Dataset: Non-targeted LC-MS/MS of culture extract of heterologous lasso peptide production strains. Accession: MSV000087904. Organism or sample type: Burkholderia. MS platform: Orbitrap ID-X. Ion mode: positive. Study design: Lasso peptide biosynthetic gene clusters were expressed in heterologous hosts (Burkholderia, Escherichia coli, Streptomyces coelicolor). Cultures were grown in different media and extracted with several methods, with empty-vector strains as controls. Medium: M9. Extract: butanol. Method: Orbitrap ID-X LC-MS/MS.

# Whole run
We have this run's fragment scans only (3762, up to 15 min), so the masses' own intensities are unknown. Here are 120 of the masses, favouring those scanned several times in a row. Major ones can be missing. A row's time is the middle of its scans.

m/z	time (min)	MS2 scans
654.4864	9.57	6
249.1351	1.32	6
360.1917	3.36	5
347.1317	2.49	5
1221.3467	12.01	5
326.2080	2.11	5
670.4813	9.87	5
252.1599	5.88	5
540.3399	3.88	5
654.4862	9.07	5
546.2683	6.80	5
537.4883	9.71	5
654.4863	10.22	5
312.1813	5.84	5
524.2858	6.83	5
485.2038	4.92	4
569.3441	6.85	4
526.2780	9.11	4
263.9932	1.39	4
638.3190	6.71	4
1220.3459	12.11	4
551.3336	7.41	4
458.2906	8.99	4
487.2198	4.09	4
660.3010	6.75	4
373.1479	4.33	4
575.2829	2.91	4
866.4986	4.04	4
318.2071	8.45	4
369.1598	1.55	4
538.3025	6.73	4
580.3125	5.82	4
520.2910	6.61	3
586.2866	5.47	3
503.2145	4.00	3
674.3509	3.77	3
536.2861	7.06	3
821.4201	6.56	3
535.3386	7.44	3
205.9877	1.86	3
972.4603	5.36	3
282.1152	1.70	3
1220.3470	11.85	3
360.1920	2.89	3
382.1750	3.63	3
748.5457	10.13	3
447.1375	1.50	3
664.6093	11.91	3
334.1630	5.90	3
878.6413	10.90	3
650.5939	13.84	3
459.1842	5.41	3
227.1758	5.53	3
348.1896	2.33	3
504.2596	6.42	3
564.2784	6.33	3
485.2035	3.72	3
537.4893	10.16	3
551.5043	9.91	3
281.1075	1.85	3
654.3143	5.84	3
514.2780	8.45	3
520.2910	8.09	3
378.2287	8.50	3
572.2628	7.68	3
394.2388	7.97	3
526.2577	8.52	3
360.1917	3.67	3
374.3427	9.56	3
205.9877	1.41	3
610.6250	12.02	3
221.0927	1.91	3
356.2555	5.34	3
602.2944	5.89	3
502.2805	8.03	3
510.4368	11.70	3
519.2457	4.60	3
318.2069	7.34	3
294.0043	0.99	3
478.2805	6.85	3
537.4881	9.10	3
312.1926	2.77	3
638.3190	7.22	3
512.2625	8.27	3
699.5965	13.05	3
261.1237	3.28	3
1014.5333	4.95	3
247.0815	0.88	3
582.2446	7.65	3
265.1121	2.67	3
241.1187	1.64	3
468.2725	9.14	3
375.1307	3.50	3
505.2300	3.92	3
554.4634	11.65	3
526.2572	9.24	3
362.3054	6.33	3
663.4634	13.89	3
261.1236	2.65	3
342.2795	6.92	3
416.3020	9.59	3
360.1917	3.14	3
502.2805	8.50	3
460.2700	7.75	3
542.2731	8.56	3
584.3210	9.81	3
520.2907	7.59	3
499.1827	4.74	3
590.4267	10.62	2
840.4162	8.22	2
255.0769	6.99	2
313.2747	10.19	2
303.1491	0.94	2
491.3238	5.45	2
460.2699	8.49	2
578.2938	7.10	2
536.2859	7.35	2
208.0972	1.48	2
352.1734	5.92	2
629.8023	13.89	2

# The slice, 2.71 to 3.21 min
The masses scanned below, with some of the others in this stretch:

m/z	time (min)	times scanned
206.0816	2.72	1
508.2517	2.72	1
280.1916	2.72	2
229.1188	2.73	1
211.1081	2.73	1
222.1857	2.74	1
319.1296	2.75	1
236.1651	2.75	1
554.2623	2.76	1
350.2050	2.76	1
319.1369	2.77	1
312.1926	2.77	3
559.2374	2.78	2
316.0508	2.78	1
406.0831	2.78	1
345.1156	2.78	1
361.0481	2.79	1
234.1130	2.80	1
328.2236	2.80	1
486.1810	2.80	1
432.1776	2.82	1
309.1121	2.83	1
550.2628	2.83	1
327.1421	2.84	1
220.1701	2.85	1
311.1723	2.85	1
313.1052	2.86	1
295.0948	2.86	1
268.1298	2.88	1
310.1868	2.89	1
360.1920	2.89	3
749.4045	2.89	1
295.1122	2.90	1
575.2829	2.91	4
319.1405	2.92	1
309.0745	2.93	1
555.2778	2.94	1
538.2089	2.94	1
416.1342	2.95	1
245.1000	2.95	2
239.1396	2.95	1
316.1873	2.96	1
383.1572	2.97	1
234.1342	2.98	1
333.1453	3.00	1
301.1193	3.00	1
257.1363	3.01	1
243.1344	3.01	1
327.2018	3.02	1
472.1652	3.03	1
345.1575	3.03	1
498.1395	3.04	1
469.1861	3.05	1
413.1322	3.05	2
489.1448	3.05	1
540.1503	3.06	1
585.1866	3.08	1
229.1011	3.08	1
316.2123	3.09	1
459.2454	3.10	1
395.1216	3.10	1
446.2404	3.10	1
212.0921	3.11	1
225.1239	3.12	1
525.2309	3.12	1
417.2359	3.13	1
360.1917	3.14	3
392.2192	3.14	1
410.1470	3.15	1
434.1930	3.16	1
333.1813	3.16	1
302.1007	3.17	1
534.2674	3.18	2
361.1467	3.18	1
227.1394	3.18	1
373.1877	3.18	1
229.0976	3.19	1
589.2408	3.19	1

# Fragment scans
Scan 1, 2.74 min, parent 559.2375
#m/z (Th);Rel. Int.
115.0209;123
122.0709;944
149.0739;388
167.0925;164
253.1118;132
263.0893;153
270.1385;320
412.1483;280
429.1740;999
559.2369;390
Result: C23H39N6O6S2+; most likely C23H38N6O6S2 as [M+H]+. No structure assigned.
Peak assignments:
559.2369: C23H39N6O6S2+ (precursor)
429.1740: C17H29N6O3S2+
412.1483: C17H26N5O3S2+
270.1385: C11H20N5OS+
253.1118: C11H17N4OS+
167.0925: C7H11N4O+
149.0739: C5H13N2OS+
122.0709: C6H8N3+
115.0209: C5H7OS+
Structure candidates for C23H38N6O6S2 [M+H]+, most likely first:
0.10 CC(=C(CCO)SSCCNC(=O)CCNC(=O)C(O)C(C)(C)CO)N(C=O)Cc1cnc(C)nc1N (in silico)
0.90 not listed

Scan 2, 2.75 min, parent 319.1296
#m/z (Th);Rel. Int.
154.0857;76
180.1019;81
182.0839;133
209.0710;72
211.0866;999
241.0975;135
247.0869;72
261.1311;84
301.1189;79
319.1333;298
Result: C16H19N2O5+; most likely C16H18N2O5 as [M+H]+. No structure assigned.
Peak assignments:
301.1189: C16H17N2O4+ loss of H2O
247.0869: C16H11N2O+
241.0975: C14H13N2O2+ loss of C2H6O3
211.0866: C13H11N2O+
209.0710: C13H9N2O+
182.0839: C12H10N2+•
180.1019: C10H14NO2+
154.0857: C8H12NO2+
Structure candidates for C16H18N2O5 [M+H]+, most likely first:
0.16 1-(1H-perimidin-2-yl)pentane-1,2,3,4,5-pentol, OCC(O)C(O)C(O)C(O)C1=Nc2cccc3cccc(c23)N1
0.13 1-(9H-pyrido[3,4-b]indol-1-yl)pentane-1,2,3,4,5-pentol, OCC(O)C(O)C(O)C(O)c1nccc2c1[nH]c1ccccc12 (in silico)
0.13 1-(1H-benzo[f]benzimidazol-2-yl)pentane-1,2,3,4,5-pentol, OCC(O)C(O)C(O)C(O)c1nc2cc3ccccc3cc2[nH]1
0.06 OCc1cc2c([nH]c3ccccc32)c(C(O)C(O)C(O)CO)n1
0.52 not listed

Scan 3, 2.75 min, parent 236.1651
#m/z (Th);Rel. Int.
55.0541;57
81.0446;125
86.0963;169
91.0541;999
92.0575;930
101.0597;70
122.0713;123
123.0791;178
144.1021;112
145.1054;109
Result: Ion formula C14H22NO2+; adduct and structure open.

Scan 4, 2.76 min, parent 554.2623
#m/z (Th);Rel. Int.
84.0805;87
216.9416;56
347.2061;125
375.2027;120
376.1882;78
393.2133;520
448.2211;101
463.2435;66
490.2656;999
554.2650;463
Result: Low-mass fragments fit 84.0805 C5H10N+. No formula scored well. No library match.

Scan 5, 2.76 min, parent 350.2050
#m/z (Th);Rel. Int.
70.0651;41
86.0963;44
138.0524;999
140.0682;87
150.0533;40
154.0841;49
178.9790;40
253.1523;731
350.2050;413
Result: C16H29N3NaO4+; most likely C16H29N3O4 as [M+Na]+. No structure assigned. Class: Carboxylic acids and derivatives.
Peak assignments:
350.2050: C16H29N3NaO4+ (precursor)
253.1523: C11H22N2NaO3+ loss of C5H7NO
154.0841: C6H13NNaO2+
150.0533: C6H9NNaO2+
140.0682: C5H11NNaO2+
138.0524: C5H9NNaO2+
86.0963: C5H12N+
70.0651: C4H8N+
Structure candidates for C16H29N3O4 [M+Na]+, most likely first:
0.22 Val-Leu-Pro, CC(C)CC(NC(=O)C(N)C(C)C)C(=O)N1CCCC1C(=O)O
0.14 Val-Ile-Pro, CCC(C)C(NC(=O)C(N)C(C)C)C(=O)N1CCCC1C(=O)O
0.64 not listed

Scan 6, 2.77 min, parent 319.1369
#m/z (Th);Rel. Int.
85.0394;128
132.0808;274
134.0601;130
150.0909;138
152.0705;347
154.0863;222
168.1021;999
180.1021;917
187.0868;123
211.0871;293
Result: Low-mass fragments fit 168.1021 C9H14NO2+, 154.0863 C8H12NO2+, 152.0705 C8H10NO2+, 132.0808 C9H10N+, 85.0394 C3H5N2O+. No formula scored well. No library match.

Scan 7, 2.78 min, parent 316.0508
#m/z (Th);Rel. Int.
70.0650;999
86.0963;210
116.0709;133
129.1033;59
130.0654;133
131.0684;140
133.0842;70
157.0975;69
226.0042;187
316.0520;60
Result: Low-mass fragments fit 130.0654 C9H8N+, 86.0963 C5H12N+, 70.0650 C4H8N+. Often a marker: 86.0963 (leucine or isoleucine immonium), 70.0650 (proline immonium); isomers are possible. No formula scored well. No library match.

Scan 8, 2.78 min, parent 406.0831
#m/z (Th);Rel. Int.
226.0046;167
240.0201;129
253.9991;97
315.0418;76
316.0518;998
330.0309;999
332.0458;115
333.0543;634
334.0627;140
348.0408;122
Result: No formula scored well. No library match.

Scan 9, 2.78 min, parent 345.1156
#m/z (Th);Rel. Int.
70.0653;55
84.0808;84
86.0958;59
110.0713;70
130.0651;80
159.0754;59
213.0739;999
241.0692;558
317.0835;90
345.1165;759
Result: Losses from the precursor: C5H8O4 to 213.0739. Low-mass fragments fit 130.0651 C9H8N+, 110.0713 C5H8N3+, 86.0958 C5H12N+, 84.0808 C5H10N+, 70.0653 C4H8N+. No formula scored well. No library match.

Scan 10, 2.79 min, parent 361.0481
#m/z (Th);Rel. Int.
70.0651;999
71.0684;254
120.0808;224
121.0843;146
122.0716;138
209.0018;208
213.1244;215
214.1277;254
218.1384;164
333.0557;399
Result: Low-mass fragments fit 122.0716 C6H8N3+, 120.0808 C8H10N+, 70.0651 C4H8N+. Often a marker: 120.0808 (phenylalanine immonium), 70.0651 (proline immonium); isomers are possible. No formula scored well. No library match.

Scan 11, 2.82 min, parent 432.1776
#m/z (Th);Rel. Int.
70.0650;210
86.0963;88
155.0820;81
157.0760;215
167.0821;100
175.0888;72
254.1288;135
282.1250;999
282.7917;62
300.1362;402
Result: Tentative composition C21H26N3O7+.
Peak assignments:
300.1362: C18H20O4+•
282.1250: C18H18O3+•
254.1288: C15H16N3O+
167.0821: C8H11N2O2+
157.0760: C10H9N2+
155.0820: C7H11N2O2+
86.0963: C5H12N+
70.0650: C4H8N+

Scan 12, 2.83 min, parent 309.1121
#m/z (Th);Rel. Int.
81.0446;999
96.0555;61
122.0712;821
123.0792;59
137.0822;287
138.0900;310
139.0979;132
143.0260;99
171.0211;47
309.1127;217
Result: Low-mass fragments fit 139.0979 C6H11N4+, 137.0822 C6H9N4+, 122.0712 C6H8N3+, 96.0555 C4H6N3+, 81.0446 C4H5N2+. Formula candidates: C14H18ClN4O2+, score 0.31. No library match.

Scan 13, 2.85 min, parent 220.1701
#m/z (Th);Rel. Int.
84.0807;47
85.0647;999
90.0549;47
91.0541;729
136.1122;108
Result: Ion formula C14H22NO+; adduct and structure open. Class: Benzene and substituted derivatives.
Peak assignments:
136.1122: C9H14N+ loss of C5H8O
91.0541: C7H7+
85.0647: C5H9O+
84.0807: C5H10N+
Structure candidates, most likely first:
0.14 CC(=O)CCC[N+](C)(C)Cc1ccccc1 as [M]+ (in silico)
0.12 5-[benzyl(ethyl)amino]pentan-2-one, CCN(CCCC(C)=O)Cc1ccccc1 as [M+H]+
0.74 not listed

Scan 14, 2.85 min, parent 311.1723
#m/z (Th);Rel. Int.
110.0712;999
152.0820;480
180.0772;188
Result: C14H23N4O4+; most likely C14H22N4O4 as [M+H]+. No structure assigned. Class: Carboxylic acids and derivatives.
Peak assignments:
180.0772: C8H10N3O2+
152.0820: C7H10N3O+
110.0712: C5H8N3+

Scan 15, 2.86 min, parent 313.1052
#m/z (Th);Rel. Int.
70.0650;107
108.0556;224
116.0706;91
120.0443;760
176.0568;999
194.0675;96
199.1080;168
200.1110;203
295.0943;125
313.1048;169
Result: Level 3: C14H12N6O3 | [M+H]+ | Pteroic acid or isomer | N(Cc1cnc2[nH]c(N)nc(=O)c2n1)c1ccc(C(=O)O)cc1. Class: Organoheterocyclic compounds / Pteridines and derivatives.
Peak assignments:
313.1048: C14H13N6O3+ (precursor)
295.0943: C14H11N6O2+ loss of H2O
194.0675: C7H8N5O2+
176.0568: C7H6N5O+
120.0443: C7H6NO+
108.0556: C5H6N3+

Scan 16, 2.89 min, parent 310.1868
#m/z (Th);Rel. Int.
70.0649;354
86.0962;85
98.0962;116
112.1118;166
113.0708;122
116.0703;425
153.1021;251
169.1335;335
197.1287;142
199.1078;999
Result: Low-mass fragments fit 169.1335 C9H17N2O+, 153.1021 C8H13N2O+, 116.0703 C5H10NO2+, 113.0708 C5H9N2O+, 112.1118 C7H14N+, 98.0962 C6H12N+, 86.0962 C5H12N+, 70.0649 C4H8N+. Often a marker: 70.0649 (proline immonium); isomers are possible. No formula scored well. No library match.

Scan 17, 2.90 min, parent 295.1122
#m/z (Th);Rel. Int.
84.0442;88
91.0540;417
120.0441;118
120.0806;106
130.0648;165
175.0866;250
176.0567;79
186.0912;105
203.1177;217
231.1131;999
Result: C14H19N2O3S+; most likely C14H18N2O3S as [M+H]+. No structure assigned. Class: Carboxylic acids and derivatives.
Peak assignments:
231.1131: C13H15N2O2+ loss of CH4OS
203.1177: C12H15N2O+ loss of C2H4O2S
186.0912: C12H12NO+
175.0866: C10H11N2O+
130.0648: C9H8N+
120.0806: C8H10N+
120.0441: C7H6NO+
91.0540: C7H7+
84.0442: C4H6NO+

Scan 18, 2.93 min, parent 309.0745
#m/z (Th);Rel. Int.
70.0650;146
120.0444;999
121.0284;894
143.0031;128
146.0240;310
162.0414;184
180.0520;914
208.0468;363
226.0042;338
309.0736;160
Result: Low-mass fragments fit 162.0414 C6H4N5O+, 70.0650 C4H8N+. No formula scored well. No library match.

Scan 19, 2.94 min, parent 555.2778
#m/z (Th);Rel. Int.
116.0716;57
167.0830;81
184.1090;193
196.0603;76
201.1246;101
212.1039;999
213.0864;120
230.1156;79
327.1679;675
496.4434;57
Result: C24H39N6O9+; most likely C24H38N6O9 as [M+H]+. No structure assigned. Class: Polypeptides.
Peak assignments:
213.0864: C9H13N2O4+
212.1039: C9H14N3O3+
196.0603: C9H10NO4+
Structure candidates for C24H38N6O9 [M+H]+, most likely first:
0.07 CCC(C)C(NC(=O)C(N)CC(=O)O)C(=O)N1CCCC1C(=O)NC(CC(N)=O)C(=O)N1CCCC1C(=O)O (in silico)
0.03 CC(C)CC(NC(=O)C(N)CC(=O)O)C(=O)N1CCCC1C(=O)NC(CC(N)=O)C(=O)N1CCCC1C(=O)O (in silico)
0.90 not listed

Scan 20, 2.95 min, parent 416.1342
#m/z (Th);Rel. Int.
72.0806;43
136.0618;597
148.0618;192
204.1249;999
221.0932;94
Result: C15H23N5O7P+; most likely C15H22N5O7P as [M+H]+. No structure assigned. Class: Purine nucleotides.
Peak assignments:
221.0932: C9H18O4P+
204.1249: C10H14N5+
148.0618: C6H6N5+
136.0618: C5H6N5+
72.0806: C4H10N+
Structure candidates for C15H22N5O7P [M+H]+, most likely first:
0.13 CC(C)=CCNc1ncnc2c1ncn2C1OC(CO)C(OP(=O)(O)O)C1O (in silico)
0.03 CC(C)=CCNc1ncnc2c1ncn2C1OC(CO)C(O)C1OP(=O)(O)O (in silico)
0.84 not listed

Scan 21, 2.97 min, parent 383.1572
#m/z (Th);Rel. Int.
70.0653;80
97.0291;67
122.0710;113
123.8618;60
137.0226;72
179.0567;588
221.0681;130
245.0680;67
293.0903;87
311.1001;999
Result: Low-mass fragments fit 122.0710 C6H8N3+, 70.0653 C4H8N+. Formula candidates: C16H23N4O7+, score 0.18. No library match.

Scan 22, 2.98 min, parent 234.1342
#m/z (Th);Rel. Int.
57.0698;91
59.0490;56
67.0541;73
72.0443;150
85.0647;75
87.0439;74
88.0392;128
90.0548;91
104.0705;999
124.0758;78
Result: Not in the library, but it fragments like pantothenic acid (CC(C)(CO)C(O)C(=O)NCCC(=O)O) offset by +14.0157 = +CH2. Formula C10H19NO5, [M+H]+. Most simply one more CH2 (methylated form or homolog), position undetermined. The link is tentative.
Peak assignments:
124.0758: C7H10NO+
104.0705: C4H10NO2+
90.0548: C3H8NO2+
88.0392: C3H6NO2+
87.0439: C4H7O2+
85.0647: C5H9O+
72.0443: C3H6NO+
67.0541: C5H7+
59.0490: C3H7O+
57.0698: C4H9+

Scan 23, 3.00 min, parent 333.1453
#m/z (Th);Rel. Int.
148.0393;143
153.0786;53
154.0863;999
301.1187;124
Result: C17H21N2O5+; most likely C17H20N2O5 as [M+H]+. No structure assigned.
Peak assignments:
301.1187: C16H17N2O4+ loss of CH4O
154.0863: C8H12NO2+
148.0393: C8H6NO2+

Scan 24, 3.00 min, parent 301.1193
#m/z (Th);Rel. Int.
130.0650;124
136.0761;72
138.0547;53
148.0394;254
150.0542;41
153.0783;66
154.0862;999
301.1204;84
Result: Tentative composition C16H17N2O4+. A better scan would help confirm this.
Peak assignments:
301.1204: C16H17N2O4+ (precursor)
154.0862: C8H12NO2+
150.0542: C8H8NO2+
148.0394: C8H6NO2+
138.0547: C7H8NO2+
136.0761: C8H10NO+
130.0650: C9H8N+

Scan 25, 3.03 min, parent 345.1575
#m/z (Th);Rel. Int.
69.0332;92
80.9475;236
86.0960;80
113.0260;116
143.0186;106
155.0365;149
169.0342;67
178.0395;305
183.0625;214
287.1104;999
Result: Low-mass fragments fit 86.0960 C5H12N+, 69.0332 C4H5O+. No formula scored well. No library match.

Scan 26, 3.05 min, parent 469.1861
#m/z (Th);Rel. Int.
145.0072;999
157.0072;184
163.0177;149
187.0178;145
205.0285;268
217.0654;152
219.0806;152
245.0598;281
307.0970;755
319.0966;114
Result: Formula candidates: C18H33N2O10S+, score 0.11. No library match.

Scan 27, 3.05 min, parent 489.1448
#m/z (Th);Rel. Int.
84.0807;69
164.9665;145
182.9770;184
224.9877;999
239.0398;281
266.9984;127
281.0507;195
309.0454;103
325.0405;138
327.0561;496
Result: Low-mass fragments fit 84.0807 C5H10N+. No formula scored well. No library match.

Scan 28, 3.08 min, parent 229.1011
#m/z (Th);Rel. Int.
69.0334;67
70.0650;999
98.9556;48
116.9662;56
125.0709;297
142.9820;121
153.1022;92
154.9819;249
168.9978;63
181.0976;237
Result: C10H17N2O2S+; most likely C10H16N2O2S as [M+H]+. No structure assigned.
Peak assignments:
181.0976: C9H13N2O2+ loss of CH4S
153.1022: C8H13N2O+ loss of C2H4OS
125.0709: C6H9N2O+
70.0650: C4H8N+
69.0334: C4H5O+
Structure candidates for C10H16N2O2S [M+H]+, most likely first:
0.31 cyclo(methionylpropyl), CSCCC1NC(=O)C2CCCN2C1=O
0.69 not listed

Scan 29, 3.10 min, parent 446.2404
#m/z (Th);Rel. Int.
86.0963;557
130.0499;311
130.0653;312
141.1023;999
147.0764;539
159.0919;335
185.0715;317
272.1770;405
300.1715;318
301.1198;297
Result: [M+H]+ of C22H31N5O5; a weak lead is CC(C)CC(N)C(=O)NC(Cc1c[nH]c2ccccc12)C(=O)NC(CCC(N)=O)C(=O)O or something close to it. Class: Polypeptides.
Peak assignments:
301.1198: C19H15N3O+•
300.1715: C17H22N3O2+
272.1770: C18H24O2+•
185.0715: C11H9N2O+
159.0919: C10H11N2+
147.0764: C5H11N2O3+
141.1023: C7H13N2O+
130.0653: C9H8N+
130.0499: C5H8NO3+
86.0963: C5H12N+
Structure candidates for C22H31N5O5 [M+H]+, most likely first:
0.18 CC(C)CC(N)C(=O)NC(Cc1c[nH]c2ccccc12)C(=O)NC(CCC(N)=O)C(=O)O
0.82 not listed

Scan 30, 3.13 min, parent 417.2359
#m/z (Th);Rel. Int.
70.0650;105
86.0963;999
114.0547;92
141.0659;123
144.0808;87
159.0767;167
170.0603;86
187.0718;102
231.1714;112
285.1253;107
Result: C18H33N4O7+; most likely C18H32N4O7 as [M+H]+. No structure assigned.
Peak assignments:
187.0718: C7H11N2O4+
170.0603: C11H8NO+
159.0767: C6H11N2O3+
144.0808: C10H10N+
141.0659: C6H9N2O2+
114.0547: C5H8NO2+
86.0963: C5H12N+
70.0650: C4H8N+

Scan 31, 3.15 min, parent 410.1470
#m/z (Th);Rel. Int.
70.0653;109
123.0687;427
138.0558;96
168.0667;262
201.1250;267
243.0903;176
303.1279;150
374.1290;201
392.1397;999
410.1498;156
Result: Low-mass fragments fit 70.0653 C4H8N+. No formula scored well. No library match.

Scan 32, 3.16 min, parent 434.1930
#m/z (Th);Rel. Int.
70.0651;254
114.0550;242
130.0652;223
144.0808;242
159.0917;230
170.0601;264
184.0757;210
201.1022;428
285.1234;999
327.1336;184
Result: C21H28N3O7+; most likely C21H27N3O7 as [M+H]+. No structure assigned.
Peak assignments:
327.1336: C18H19N2O4+
285.1234: C16H17N2O3+
201.1022: C12H13N2O+
184.0757: C12H10NO+
170.0601: C11H8NO+
159.0917: C10H11N2+
144.0808: C10H10N+
130.0652: C9H8N+
114.0550: C5H8NO2+
70.0651: C4H8N+
Structure candidates for C21H27N3O7 [M+H]+, most likely first:
0.16 NC(Cc1cn(C2OC(CO)C(O)C2O)c2ccccc12)C(=O)N1CCCC1C(=O)O (in silico)
0.84 not listed

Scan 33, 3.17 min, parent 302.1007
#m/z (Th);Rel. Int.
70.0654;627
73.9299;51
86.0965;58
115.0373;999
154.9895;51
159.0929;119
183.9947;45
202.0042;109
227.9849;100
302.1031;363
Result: Tentative composition C14H17NNaO5+.
Peak assignments:
302.1031: C14H17NNaO5+ (precursor)
115.0373: C3H8NaO3+
86.0965: C5H12N+
70.0654: C4H8N+

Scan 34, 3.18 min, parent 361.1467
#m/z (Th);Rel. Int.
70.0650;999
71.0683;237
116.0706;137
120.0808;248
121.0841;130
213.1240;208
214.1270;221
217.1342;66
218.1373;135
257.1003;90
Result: Low-mass fragments fit 120.0808 C8H10N+, 116.0706 C5H10NO2+, 70.0650 C4H8N+. Often a marker: 120.0808 (phenylalanine immonium), 70.0650 (proline immonium); isomers are possible. No formula scored well. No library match.

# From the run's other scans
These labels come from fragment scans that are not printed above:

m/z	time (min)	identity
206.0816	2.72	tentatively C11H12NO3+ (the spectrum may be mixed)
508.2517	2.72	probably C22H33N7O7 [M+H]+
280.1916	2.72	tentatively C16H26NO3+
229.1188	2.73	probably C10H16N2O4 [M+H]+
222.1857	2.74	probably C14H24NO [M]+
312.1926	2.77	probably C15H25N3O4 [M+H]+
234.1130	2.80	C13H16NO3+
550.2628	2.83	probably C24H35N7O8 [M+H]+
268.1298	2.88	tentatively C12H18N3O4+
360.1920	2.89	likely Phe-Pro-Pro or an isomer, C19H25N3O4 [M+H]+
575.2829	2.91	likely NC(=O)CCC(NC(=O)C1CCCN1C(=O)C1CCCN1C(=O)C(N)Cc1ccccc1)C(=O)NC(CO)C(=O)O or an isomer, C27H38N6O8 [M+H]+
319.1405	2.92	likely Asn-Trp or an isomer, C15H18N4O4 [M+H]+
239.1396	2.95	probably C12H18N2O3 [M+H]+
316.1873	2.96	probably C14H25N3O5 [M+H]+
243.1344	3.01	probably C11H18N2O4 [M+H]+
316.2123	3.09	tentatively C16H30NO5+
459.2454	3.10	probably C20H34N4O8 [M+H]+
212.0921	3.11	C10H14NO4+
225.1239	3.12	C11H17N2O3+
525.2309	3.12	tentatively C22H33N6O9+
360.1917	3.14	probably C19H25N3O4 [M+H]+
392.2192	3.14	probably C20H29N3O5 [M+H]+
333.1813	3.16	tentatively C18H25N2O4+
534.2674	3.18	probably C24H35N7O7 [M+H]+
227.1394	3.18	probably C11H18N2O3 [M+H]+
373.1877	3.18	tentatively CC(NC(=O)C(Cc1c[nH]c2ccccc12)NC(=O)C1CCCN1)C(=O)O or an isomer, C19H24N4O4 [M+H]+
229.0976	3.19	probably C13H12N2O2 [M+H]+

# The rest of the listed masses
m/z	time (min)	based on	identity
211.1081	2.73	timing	probably [M+H-H2O]+ of the molecule that gives 229.1188 (C10H16N2O4)
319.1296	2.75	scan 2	probably C16H18N2O5 [M+H]+
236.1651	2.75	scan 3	probably C14H22NO2+
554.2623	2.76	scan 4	unlabelled
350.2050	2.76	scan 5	probably C16H29N3O4 [M+Na]+
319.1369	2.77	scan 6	unlabelled
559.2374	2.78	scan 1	probably C23H38N6O6S2 [M+H]+
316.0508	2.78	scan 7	unlabelled
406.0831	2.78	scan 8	unlabelled
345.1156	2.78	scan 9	unlabelled
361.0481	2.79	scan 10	unlabelled
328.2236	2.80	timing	probably [M+H]+ of the molecule that gives 350.2050 (C16H29N3O4)
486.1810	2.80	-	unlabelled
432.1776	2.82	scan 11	tentatively C21H26N3O7+
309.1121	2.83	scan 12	unlabelled
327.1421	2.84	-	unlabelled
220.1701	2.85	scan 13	C14H22NO+
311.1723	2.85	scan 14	probably C14H22N4O4 [M+H]+
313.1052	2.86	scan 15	tentatively Pteroic acid or an isomer, C14H12N6O3 [M+H]+
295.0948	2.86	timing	probably [M+H-H2O]+ of the molecule that gives 313.1052 (tentatively Pteroic acid or an isomer)
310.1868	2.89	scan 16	unlabelled
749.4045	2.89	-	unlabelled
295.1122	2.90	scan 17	probably C14H18N2O3S [M+H]+
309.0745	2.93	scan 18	unlabelled
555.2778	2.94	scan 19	probably C24H38N6O9 [M+H]+
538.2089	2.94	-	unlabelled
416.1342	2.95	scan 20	probably C15H22N5O7P [M+H]+
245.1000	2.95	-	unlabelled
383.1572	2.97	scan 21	unlabelled
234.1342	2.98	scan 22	probably C10H19NO5 [M+H]+
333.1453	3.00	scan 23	probably C17H20N2O5 [M+H]+
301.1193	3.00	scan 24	tentatively C16H17N2O4+
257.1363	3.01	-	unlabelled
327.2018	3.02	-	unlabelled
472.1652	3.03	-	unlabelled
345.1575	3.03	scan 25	unlabelled
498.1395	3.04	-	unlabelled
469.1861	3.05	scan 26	unlabelled
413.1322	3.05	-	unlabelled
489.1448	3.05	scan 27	unlabelled
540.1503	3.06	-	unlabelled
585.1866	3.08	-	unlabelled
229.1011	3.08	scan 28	probably C10H16N2O2S [M+H]+
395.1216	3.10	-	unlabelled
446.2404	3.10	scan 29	tentatively CC(C)CC(N)C(=O)NC(Cc1c[nH]c2ccccc12)C(=O)NC(CCC(N)=O)C(=O)O or an isomer, C22H31N5O5 [M+H]+
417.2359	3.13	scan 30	probably C18H32N4O7 [M+H]+
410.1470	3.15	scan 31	unlabelled
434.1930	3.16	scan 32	probably C21H27N3O7 [M+H]+
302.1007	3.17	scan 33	tentatively C14H17NNaO5+
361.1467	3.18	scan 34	unlabelled
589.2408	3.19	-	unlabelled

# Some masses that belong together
- At 2.73 min, 2 masses probably come from one molecule, C10H16N2O4: 229.1188 [M+H]+ and 211.1081 [M+H-H2O]+.
- At 2.76 min, 2 masses probably come from one molecule, C16H29N3O4: 350.2050 [M+Na]+ and 328.2236 [M+H]+.
- At 2.86 min, 2 masses probably come from one molecule, tentatively Pteroic acid or an isomer (C14H12N6O3): 313.1052 [M+H]+ and 295.0948 [M+H-H2O]+.